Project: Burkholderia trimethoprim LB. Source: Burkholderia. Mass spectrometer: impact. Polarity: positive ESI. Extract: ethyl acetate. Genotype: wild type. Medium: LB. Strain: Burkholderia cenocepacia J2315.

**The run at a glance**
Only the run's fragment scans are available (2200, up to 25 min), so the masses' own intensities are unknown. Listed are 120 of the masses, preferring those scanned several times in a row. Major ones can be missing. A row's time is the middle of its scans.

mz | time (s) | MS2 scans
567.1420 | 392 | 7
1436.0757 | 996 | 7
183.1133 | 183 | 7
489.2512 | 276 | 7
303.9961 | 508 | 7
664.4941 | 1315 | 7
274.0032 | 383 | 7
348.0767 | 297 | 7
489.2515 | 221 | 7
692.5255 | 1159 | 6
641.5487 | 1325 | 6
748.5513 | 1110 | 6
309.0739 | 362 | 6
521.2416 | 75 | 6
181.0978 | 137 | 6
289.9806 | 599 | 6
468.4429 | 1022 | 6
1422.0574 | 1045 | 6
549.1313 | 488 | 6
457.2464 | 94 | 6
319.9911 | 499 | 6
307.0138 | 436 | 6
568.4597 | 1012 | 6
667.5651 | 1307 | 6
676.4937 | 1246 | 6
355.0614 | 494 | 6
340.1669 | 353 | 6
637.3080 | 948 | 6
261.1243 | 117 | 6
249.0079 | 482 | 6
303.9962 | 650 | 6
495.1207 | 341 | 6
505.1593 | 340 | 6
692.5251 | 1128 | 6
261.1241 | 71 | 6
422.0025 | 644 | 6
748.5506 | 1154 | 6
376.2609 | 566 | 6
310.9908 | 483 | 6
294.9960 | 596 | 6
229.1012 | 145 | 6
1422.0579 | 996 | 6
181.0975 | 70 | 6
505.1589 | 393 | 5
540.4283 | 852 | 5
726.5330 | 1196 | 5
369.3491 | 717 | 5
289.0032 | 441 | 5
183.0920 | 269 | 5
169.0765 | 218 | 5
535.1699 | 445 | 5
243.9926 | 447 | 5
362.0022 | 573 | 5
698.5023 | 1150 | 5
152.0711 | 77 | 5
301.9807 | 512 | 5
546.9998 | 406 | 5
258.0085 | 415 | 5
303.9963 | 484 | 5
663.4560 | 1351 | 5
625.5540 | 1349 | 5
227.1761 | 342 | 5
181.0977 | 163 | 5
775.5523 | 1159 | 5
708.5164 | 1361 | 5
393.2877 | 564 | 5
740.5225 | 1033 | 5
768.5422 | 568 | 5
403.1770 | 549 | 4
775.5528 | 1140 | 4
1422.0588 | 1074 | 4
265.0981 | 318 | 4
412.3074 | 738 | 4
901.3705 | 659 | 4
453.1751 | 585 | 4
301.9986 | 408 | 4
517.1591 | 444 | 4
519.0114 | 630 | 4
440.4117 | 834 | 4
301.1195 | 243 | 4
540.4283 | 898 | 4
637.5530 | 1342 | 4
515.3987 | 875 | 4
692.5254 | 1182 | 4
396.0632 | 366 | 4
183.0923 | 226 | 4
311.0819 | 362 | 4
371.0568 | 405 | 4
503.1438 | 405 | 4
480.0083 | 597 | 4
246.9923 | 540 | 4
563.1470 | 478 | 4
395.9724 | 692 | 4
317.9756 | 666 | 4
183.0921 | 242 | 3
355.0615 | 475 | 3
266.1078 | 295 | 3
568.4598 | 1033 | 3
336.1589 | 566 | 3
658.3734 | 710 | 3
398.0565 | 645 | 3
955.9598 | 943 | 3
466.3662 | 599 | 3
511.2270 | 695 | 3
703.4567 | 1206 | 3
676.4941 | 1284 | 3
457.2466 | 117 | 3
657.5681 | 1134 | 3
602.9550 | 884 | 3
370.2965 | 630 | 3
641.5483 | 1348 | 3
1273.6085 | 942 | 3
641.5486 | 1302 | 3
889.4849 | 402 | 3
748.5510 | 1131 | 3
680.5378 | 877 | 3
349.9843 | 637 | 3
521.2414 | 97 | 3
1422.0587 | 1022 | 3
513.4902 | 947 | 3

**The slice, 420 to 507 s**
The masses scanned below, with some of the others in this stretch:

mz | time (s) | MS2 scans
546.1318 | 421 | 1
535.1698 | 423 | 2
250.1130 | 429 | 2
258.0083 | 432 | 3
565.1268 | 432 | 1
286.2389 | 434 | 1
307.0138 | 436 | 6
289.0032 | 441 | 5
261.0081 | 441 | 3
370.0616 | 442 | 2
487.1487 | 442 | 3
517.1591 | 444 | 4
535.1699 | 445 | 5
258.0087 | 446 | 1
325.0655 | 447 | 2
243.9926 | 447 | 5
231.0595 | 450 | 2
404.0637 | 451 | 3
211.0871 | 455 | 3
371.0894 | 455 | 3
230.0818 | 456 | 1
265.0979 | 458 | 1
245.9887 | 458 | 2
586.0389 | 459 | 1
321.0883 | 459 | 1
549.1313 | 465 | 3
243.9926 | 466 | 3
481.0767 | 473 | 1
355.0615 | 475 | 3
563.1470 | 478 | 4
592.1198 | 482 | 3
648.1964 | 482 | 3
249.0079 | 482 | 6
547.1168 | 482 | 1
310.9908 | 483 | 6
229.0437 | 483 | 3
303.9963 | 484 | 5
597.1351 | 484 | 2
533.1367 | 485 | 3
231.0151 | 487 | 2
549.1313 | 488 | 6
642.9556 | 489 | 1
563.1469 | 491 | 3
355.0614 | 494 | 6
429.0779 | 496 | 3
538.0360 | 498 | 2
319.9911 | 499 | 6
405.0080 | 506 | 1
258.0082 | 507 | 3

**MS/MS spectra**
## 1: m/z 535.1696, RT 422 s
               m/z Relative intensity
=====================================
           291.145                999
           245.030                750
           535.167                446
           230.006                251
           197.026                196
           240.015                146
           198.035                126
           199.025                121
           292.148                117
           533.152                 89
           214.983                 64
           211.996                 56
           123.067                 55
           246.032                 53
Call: Best ion formula, uncertain: C24H31N4O6S2+. Another ion of the same compound would help confirm this. Confidence 0.68.
Peaks: 123.067 = C5H7N4+; 197.026 = C9H9O3S+; 198.035 = C9H10O3S+•; 214.983 = C8H7O3S2+; 240.015 = C10H10NO2S2+; 535.167 = C24H31N4O6S2+ precursor

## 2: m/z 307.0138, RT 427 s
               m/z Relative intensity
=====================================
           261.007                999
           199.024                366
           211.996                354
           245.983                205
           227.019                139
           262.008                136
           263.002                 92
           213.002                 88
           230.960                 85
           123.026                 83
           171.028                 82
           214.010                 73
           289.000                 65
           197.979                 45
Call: Level 2: C11H14O4S3 | [M+H]+ | CSc1c(O)c(SC)c(SC)c(O)c1CC(=O)O.
Peaks: 199.024 = C9H11OS2+; 211.996 = C9H8O2S2+•; 227.019 = C10H11O2S2+ (CH4O2S lost); 230.960 = C8H7O2S3+ (C3H8O2 lost); 245.983 = C9H10O2S3+•; 261.007 = C10H13O2S3+ (CH2O2 lost)

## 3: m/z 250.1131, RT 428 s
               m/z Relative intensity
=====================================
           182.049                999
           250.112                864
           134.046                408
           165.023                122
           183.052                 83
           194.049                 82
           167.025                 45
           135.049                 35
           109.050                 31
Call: Ion C11H16N5S+, likely [M+H]+ of C11H15N5S; structure open. Confidence 0.98. Likely class: Imidazopyrimidines.
Peaks: 134.046 = C5H4N5+; 165.023 = C6H5N4S+ (C5H11N lost); 182.049 = C6H8N5S+ (C5H8 lost); 194.049 = C7H8N5S+ (C4H8 lost); 250.112 = C11H16N5S+ precursor
Ranked candidates for C11H15N5S [M+H]+: N-(3-methylbut-2-enyl)-2-methylsulfanyl-7H-purin-6-amine, CSc1nc(NCC=C(C)C)c2[nH]cnc2n1 34%; none of these 66%

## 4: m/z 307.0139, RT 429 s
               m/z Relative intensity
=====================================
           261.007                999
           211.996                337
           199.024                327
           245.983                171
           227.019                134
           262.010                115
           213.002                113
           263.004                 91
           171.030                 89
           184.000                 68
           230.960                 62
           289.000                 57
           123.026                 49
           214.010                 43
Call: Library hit: CSc1c(O)c(SC)c(SC)c(O)c1CC(=O)O; C11H14O4S3; [M+H]+. A positional isomer or stereoisomer could give the same spectrum.
Peaks: 171.030 = C8H11S2+; 199.024 = C9H11OS2+; 211.996 = C9H8O2S2+•; 227.019 = C10H11O2S2+ (CH4O2S lost); 230.960 = C8H7O2S3+ (C3H8O2 lost); 245.983 = C9H10O2S3+•; 261.007 = C10H13O2S3+ (CH2O2 lost)

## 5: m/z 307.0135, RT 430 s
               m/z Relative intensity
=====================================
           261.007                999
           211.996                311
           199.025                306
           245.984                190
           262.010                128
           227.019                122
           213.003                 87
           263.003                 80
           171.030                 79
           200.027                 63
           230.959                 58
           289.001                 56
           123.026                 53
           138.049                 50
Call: C11H14O4S3, [M+H]+, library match (level 2). SMILES CSc1c(O)c(SC)c(SC)c(O)c1CC(=O)O.
Peaks: 171.030 = C8H11S2+; 199.025 = C9H11OS2+; 211.996 = C9H8O2S2+•; 213.003 = C9H9O2S2+ (C2H6O2S lost); 227.019 = C10H11O2S2+ (CH4O2S lost); 230.959 = C8H7O2S3+ (C3H8O2 lost); 245.984 = C9H10O2S3+•; 261.007 = C10H13O2S3+ (CH2O2 lost); 289.001 = C11H13O3S3+ (H2O lost)

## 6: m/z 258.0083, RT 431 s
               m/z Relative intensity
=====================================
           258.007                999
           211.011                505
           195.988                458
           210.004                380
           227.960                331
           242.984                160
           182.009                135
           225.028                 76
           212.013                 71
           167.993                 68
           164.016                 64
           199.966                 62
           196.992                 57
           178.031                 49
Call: Ion C10H12NOS3+, likely [M+H]+ of C10H11NOS3; structure open. Confidence 0.98.
Peaks: 164.016 = C8H6NOS+ (C2H6S2 lost); 167.993 = C7H6NS2+ (C3H6OS lost); 178.031 = C9H8NOS+ (CH4S2 lost); 182.009 = C8H8NS2+ (C2H4OS lost); 195.988 = C8H6NOS2+ (C2H6S lost); 199.966 = C7H6NS3+ (C3H6O lost); 210.004 = C9H8NOS2+ (CH4S lost); 211.011 = C9H9NOS2+•; 225.028 = C10H11NOS2+•; 227.960 = C8H6NOS3+ (C2H6 lost); 242.984 = C9H9NOS3+•; 258.007 = C10H12NOS3+ precursor

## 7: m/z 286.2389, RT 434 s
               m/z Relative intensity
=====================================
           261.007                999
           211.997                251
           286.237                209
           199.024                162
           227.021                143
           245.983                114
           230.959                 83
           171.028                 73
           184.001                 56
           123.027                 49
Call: The ion is C16H32NO3+. This scan alone may not settle the call. Some main peaks are unassigned, so the spectrum may be mixed.

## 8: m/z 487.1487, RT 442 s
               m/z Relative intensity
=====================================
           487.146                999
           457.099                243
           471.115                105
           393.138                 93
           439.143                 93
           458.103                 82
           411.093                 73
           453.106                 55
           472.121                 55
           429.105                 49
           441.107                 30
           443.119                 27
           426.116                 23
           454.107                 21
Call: Precursor loses CH4S to 439.143. Tentative formulas, best first: C23H27N4O4S2+, score 0.15. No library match.

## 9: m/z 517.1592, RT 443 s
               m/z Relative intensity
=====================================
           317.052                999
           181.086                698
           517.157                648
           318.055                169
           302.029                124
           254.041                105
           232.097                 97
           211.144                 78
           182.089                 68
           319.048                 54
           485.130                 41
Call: Ion C24H29N4O5S2+, likely [M+H]+ of C24H28N4O5S2; structure open. Confidence 0.70.
Peaks: 181.086 = C10H13O3+; 211.144 = C11H19N2O2+; 232.097 = C13H14NO3+; 254.041 = C10H12N3OS2+; 302.029 = C13H10N4OS2+•; 317.052 = C14H13N4OS2+; 319.048 = C13H11N4O4S+; 485.130 = C23H25N4O4S2+ (CH4O lost); 517.157 = C24H29N4O5S2+ precursor

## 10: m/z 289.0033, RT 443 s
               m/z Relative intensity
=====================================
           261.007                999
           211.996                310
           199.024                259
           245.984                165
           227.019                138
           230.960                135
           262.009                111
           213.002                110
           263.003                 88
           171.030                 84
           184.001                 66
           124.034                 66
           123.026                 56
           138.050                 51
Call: This mass peaks at the same time as that of scan 2, and the two masses fit one molecule, C11H14O4S3, as [M+H]+ there and [M+H-H2O]+ here. That would make the ion C11H13O3S3+.
Peaks: 123.026 = C7H7S+; 171.030 = C8H11S2+; 199.024 = C9H11OS2+ (C2H2O2S lost); 211.996 = C9H8O2S2+•; 227.019 = C10H11O2S2+ (CH2OS lost); 230.960 = C8H7O2S3+ (C3H6O lost); 245.984 = C9H10O2S3+•; 261.007 = C10H13O2S3+ (CO lost)
Ranked candidates for C11H14O4S3 [M+H-H2O]+: CSc1c(O)c(SC)c(SC)c(O)c1CC(=O)O 11%; none of these 89%

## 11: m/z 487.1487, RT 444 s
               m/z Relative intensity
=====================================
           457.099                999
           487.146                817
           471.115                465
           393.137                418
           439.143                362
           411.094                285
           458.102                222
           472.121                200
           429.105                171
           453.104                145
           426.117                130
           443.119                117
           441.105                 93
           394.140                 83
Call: Precursor loses CH4S to 439.143. Tentative formulas, best first: C23H27N4O4S2+, score 0.15. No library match.

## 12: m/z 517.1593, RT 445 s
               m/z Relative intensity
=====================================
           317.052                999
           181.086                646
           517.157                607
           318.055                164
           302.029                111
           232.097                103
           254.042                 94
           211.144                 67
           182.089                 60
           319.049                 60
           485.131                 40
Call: Ion C24H29N4O5S2+, likely [M+H]+ of C24H28N4O5S2; structure open. Confidence 0.70.
Peaks: 181.086 = C10H13O3+; 211.144 = C11H19N2O2+; 232.097 = C13H14NO3+; 254.042 = C10H12N3OS2+; 302.029 = C15H12NO2S2+; 317.052 = C14H13N4OS2+; 319.049 = C13H11N4O4S+; 517.157 = C24H29N4O5S2+ precursor

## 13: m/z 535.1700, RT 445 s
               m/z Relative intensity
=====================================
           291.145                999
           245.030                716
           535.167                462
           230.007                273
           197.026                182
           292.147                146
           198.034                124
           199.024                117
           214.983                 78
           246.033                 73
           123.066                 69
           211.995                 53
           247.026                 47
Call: Best ion formula, uncertain: C24H31N4O6S2+. Another ion of the same compound would help confirm this. Confidence 0.75.
Peaks: 123.066 = C5H7N4+; 197.026 = C9H9O3S+; 214.983 = C8H7O3S2+; 247.026 = C9H11O6S+; 535.167 = C24H31N4O6S2+ precursor

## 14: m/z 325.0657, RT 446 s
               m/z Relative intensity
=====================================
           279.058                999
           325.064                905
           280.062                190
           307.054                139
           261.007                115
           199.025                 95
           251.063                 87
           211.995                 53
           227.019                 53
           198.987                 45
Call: Precursor loses H2O to 307.054, CH2O2 to 279.058. Tentative formulas, best first: C11H14N2NaO8+, score 0.78. If right, neutral C11H14N2O8, [M+Na]+. Under C11H14N2NaO8+: peaks explained: 307.054 C11H12N2NaO7+, 279.058 C10H12N2NaO6+, 251.063 C9H12N2NaO5+, 227.019 C9H7O7+. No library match.

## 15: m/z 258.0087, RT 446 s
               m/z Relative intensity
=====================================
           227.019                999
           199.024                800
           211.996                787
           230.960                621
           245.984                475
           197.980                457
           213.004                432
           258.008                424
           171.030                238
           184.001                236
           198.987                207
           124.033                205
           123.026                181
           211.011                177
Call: The ion is C10H12NOS3+. This scan alone may not settle the call. Some main peaks are unassigned, so the spectrum may be mixed.

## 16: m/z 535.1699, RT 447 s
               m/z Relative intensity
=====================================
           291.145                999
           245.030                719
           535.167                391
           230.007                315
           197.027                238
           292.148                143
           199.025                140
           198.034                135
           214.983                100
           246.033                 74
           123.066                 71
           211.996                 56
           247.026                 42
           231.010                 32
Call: Best ion formula, uncertain: C24H31N4O6S2+. Another ion of the same compound would help confirm this. Confidence 0.74.
Peaks: 123.066 = C5H7N4+; 197.027 = C9H9O3S+; 214.983 = C8H7O3S2+; 247.026 = C9H11O6S+; 535.167 = C24H31N4O6S2+ precursor

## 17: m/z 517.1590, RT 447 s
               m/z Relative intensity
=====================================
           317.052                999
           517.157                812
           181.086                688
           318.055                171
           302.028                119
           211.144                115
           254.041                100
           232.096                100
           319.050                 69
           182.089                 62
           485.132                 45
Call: Best ion formula, uncertain: C24H29N4O5S2+. Confidence 0.77.
Peaks: 181.086 = C10H13O3+; 211.144 = C11H19N2O2+; 232.096 = C13H14NO3+; 254.041 = C10H12N3OS2+; 319.050 = C13H11N4O4S+; 485.132 = C23H25N4O4S2+ (CH4O lost); 517.157 = C24H29N4O5S2+ precursor

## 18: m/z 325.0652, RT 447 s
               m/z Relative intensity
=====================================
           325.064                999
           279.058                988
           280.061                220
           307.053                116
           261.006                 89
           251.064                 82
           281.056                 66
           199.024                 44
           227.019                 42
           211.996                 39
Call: C11H14N2NaO8+ fits the precursor's mass; [M+Na]+ of C11H14N2O8. Structure not assigned.
Peaks: 199.024 = C8H7O6+; 227.019 = C9H7O7+ (C2H7N2NaO lost); 251.064 = C9H12N2NaO5+ (C2H2O3 lost); 279.058 = C10H12N2NaO6+ (CH2O2 lost); 307.053 = C11H12N2NaO7+ (H2O lost); 325.064 = C11H14N2NaO8+ precursor

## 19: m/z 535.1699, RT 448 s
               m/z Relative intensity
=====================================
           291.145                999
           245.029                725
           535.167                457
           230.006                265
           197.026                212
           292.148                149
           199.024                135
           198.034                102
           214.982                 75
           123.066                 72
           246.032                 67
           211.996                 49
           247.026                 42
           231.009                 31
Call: Best ion formula, uncertain: C24H31N4O6S2+. Another ion of the same compound would help confirm this. Confidence 0.73.
Peaks: 123.066 = C5H7N4+; 197.026 = C9H9O3S+; 214.982 = C8H7O3S2+; 247.026 = C9H11O6S+; 535.167 = C24H31N4O6S2+ precursor

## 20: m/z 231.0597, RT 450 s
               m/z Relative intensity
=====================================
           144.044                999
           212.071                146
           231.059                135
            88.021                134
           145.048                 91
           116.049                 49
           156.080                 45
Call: Tentatively 3-(4,5-dihydro-1,3-thiazole-2-carbonyl)-1H-indole, O=C(C1=NCCS1)c1c[nH]c2ccccc12 (C12H10N2OS, [M+H]+). Confidence 0.55.
Peaks: 88.021 = C3H6NS+; 116.049 = C8H6N+; 144.044 = C9H6NO+ (C3H5NS lost); 156.080 = C11H10N+ (CHNOS lost); 231.059 = C12H11N2OS+ precursor
Ranked candidates for C12H10N2OS [M+H]+: 3-(4,5-dihydro-1,3-thiazole-2-carbonyl)-1H-indole, O=C(C1=NCCS1)c1c[nH]c2ccccc12 55%; none of these 45%

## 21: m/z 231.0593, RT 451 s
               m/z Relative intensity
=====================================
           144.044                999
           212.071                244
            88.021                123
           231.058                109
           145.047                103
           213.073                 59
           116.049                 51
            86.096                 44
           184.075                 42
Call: Tentatively 3-(4,5-dihydro-1,3-thiazole-2-carbonyl)-1H-indole, O=C(C1=NCCS1)c1c[nH]c2ccccc12 (C12H10N2OS, [M+H]+). Confidence 0.54. Likely class: Indoles and derivatives.
Peaks: 88.021 = C3H6NS+; 116.049 = C8H6N+; 144.044 = C9H6NO+ (C3H5NS lost); 231.058 = C12H11N2OS+ precursor
Ranked candidates for C12H10N2OS [M+H]+: 3-(4,5-dihydro-1,3-thiazole-2-carbonyl)-1H-indole, O=C(C1=NCCS1)c1c[nH]c2ccccc12 54%; none of these 46%

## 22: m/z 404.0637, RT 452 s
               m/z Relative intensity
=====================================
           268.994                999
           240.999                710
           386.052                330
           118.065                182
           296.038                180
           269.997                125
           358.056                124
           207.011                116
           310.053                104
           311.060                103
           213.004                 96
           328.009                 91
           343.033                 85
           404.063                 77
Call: Best ion formula, uncertain: C19H18NO5S2+. Confidence 0.66.
Peaks: 118.065 = C8H8N+; 207.011 = C10H7O3S+; 213.004 = C9H9O2S2+; 240.999 = C10H9O3S2+; 268.994 = C11H9O4S2+; 296.038 = C16H10NO3S+; 310.053 = C17H12NO3S+ (C2H6O2S lost); 311.060 = C17H13NO3S+•; 328.009 = C16H10NO3S2+ (C3H8O2 lost); 358.056 = C18H16NO3S2+ (CH2O2 lost); 386.052 = C19H16NO4S2+ (H2O lost); 404.063 = C19H18NO5S2+ precursor

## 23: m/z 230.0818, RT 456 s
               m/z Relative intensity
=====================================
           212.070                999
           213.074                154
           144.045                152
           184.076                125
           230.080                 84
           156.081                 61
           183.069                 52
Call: Ion C13H12NO3+, likely [M+H]+ of C13H11NO3; structure open. Confidence 0.95.
Peaks: 144.045 = C9H6NO+ (C4H6O2 lost); 156.081 = C11H10N+ (C2H2O3 lost); 184.076 = C12H10NO+ (CH2O2 lost); 212.070 = C13H10NO2+ (H2O lost); 230.080 = C13H12NO3+ precursor
Ranked candidates for C13H11NO3 [M+H]+: 5-anilino-2-hydroxybenzoic acid, O=C(O)c1cc(Nc2ccccc2)ccc1O 15%; 6-hydroxy-7a-pyridin-2-yl-6,7-dihydro-1-benzofuran-2-one, O=C1C=C2C=CC(O)CC2(c2ccccn2)O1 5%; O=C(O)c1cccc2c(=O)c3c([nH]c12)CCC3 3%; none of these 77%

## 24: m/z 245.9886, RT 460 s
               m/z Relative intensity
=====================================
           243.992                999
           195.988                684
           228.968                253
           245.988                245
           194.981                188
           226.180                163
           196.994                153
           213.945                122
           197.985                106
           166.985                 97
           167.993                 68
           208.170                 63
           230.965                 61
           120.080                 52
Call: Precursor loses CH4S to 197.985. No formula scored well. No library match.

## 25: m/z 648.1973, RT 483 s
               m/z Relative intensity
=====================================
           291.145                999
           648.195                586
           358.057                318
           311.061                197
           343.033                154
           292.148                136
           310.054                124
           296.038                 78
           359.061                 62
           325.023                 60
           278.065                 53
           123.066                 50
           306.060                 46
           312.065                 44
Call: Best ion formula, uncertain: C32H34N5O6S2+. Confidence 0.50.
Peaks: 123.066 = C5H7N4+; 278.065 = C13H12NO6+; 648.195 = C32H34N5O6S2+ precursor

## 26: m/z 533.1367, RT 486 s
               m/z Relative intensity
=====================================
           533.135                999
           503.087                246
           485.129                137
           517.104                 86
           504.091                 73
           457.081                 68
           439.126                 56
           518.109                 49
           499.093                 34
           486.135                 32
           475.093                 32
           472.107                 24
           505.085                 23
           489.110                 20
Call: Precursor loses CH4S to 485.129. Tentative formulas, best first: C26H26N2NaO7S+, score 0.09. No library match.

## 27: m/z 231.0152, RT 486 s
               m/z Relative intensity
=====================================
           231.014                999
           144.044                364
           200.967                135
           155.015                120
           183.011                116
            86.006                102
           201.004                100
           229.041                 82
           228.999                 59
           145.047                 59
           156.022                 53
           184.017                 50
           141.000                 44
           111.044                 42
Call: Precursor loses CH2O to 201.004, CH4S to 183.011. Small ions: 111.044 C6H7O2+. No formula scored well. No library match.

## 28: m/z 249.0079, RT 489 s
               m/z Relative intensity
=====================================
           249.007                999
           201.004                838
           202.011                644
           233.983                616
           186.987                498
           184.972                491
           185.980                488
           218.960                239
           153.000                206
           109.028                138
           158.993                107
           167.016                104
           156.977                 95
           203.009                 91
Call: Ion C9H13O2S3+, likely [M+H]+ of C9H12O2S3; structure open. Confidence 1.00.
Peaks: 109.028 = C6H5O2+; 153.000 = C7H5O2S+; 156.977 = C6H5OS2+ (C3H8OS lost); 158.993 = C6H7OS2+ (C3H6OS lost); 167.016 = C8H7O2S+; 184.972 = C7H5O2S2+; 185.980 = C7H6O2S2+•; 186.987 = C7H7O2S2+ (C2H6S lost); 201.004 = C8H9O2S2+ (CH4S lost); 202.011 = C8H10O2S2+•; 218.960 = C7H7O2S3+ (C2H6 lost); 233.983 = C8H10O2S3+•; 249.007 = C9H13O2S3+ precursor

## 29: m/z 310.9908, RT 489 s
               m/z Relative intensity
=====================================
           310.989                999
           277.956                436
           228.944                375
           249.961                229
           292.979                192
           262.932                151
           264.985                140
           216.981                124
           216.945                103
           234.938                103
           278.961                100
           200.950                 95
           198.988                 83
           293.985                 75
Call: Reads as inorganic or metal-containing ion. Confidence 0.80.

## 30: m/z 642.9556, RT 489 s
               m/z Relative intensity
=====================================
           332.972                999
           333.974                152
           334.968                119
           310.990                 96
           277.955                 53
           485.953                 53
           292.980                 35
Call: Reads as inorganic or metal-containing ion. Confidence 0.80.

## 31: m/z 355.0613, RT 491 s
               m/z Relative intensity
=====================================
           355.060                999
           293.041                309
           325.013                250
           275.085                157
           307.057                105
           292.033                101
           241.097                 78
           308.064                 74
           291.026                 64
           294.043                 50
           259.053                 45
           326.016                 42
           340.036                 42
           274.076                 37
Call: Ion C15H19N2O2S3+, likely [M+H]+ of C15H18N2O2S3; structure open. Confidence 0.75.
Peaks: 259.053 = C13H11N2O2S+; 274.076 = C14H14N2O2S+•; 275.085 = C14H15N2O2S+ (CH4S2 lost); 291.026 = C13H11N2O2S2+; 292.033 = C13H12N2O2S2+•; 293.041 = C13H13N2O2S2+ (C2H6S lost); 307.057 = C14H15N2O2S2+ (CH4S lost); 308.064 = C14H16N2O2S2+•; 325.013 = C13H13N2O2S3+ (C2H6 lost); 340.036 = C14H16N2O2S3+•; 355.060 = C15H19N2O2S3+ precursor

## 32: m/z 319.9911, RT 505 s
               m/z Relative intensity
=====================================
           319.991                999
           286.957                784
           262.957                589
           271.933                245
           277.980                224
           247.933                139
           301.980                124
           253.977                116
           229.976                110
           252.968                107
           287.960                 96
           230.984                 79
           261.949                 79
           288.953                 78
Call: Reads as inorganic or metal-containing ion. Confidence 0.80.

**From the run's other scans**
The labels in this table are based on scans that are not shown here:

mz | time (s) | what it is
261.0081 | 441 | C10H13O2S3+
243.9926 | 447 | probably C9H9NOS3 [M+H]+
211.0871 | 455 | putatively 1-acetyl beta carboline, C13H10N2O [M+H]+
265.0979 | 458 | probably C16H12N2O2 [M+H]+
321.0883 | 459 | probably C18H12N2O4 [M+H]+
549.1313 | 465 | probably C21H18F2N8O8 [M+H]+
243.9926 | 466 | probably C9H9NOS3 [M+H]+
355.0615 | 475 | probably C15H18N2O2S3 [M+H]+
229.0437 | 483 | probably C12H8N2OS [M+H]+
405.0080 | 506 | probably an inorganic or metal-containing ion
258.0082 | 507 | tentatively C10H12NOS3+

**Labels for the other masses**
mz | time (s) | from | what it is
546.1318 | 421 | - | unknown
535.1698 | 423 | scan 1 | tentatively C24H31N4O6S2+
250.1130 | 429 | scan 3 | probably C11H15N5S [M+H]+
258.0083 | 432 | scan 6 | probably C10H11NOS3 [M+H]+
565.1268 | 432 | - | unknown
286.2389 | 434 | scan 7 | probably C16H32NO3+ (the spectrum may be mixed)
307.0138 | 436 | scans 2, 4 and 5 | putatively CSc1c(O)c(SC)c(SC)c(O)c1CC(=O)O, C11H14O4S3 [M+H]+
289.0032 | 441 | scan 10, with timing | probably [M+H-H2O]+ of the molecule that gives 307.0138 (putatively CSc1c(O)c(SC)c(SC)c(O)c1CC(=O)O)
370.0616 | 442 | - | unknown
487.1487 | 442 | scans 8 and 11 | unknown
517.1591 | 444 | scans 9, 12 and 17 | probably C24H28N4O5S2 [M+H]+
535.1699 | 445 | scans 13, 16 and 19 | tentatively C24H31N4O6S2+
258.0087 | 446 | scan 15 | probably C10H12NOS3+ (the spectrum may be mixed)
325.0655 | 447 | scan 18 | probably C11H14N2O8 [M+Na]+
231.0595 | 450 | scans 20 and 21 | tentatively 3-(4,5-dihydro-1,3-thiazole-2-carbonyl)-1H-indole, C12H10N2OS [M+H]+
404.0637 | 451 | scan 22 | tentatively C19H18NO5S2+
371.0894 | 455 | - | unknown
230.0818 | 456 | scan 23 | probably C13H11NO3 [M+H]+
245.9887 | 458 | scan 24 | unknown
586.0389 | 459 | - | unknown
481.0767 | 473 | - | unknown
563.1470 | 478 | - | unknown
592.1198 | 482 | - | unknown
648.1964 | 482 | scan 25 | tentatively C32H34N5O6S2+
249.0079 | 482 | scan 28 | probably C9H12O2S3 [M+H]+
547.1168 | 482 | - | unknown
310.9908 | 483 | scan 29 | probably an inorganic or metal-containing ion
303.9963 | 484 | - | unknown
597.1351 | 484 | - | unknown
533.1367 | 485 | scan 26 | unknown
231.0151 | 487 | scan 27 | unknown
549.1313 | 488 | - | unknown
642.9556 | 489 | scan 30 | probably an inorganic or metal-containing ion
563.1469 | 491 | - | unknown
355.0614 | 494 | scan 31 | probably C15H18N2O2S3 [M+H]+
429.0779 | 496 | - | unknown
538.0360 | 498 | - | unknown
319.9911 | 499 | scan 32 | probably an inorganic or metal-containing ion

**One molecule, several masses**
- At 436 s, 2 masses probably come from one molecule, putatively CSc1c(O)c(SC)c(SC)c(O)c1CC(=O)O (C11H14O4S3): 307.0138 [M+H]+ and 289.0032 [M+H-H2O]+.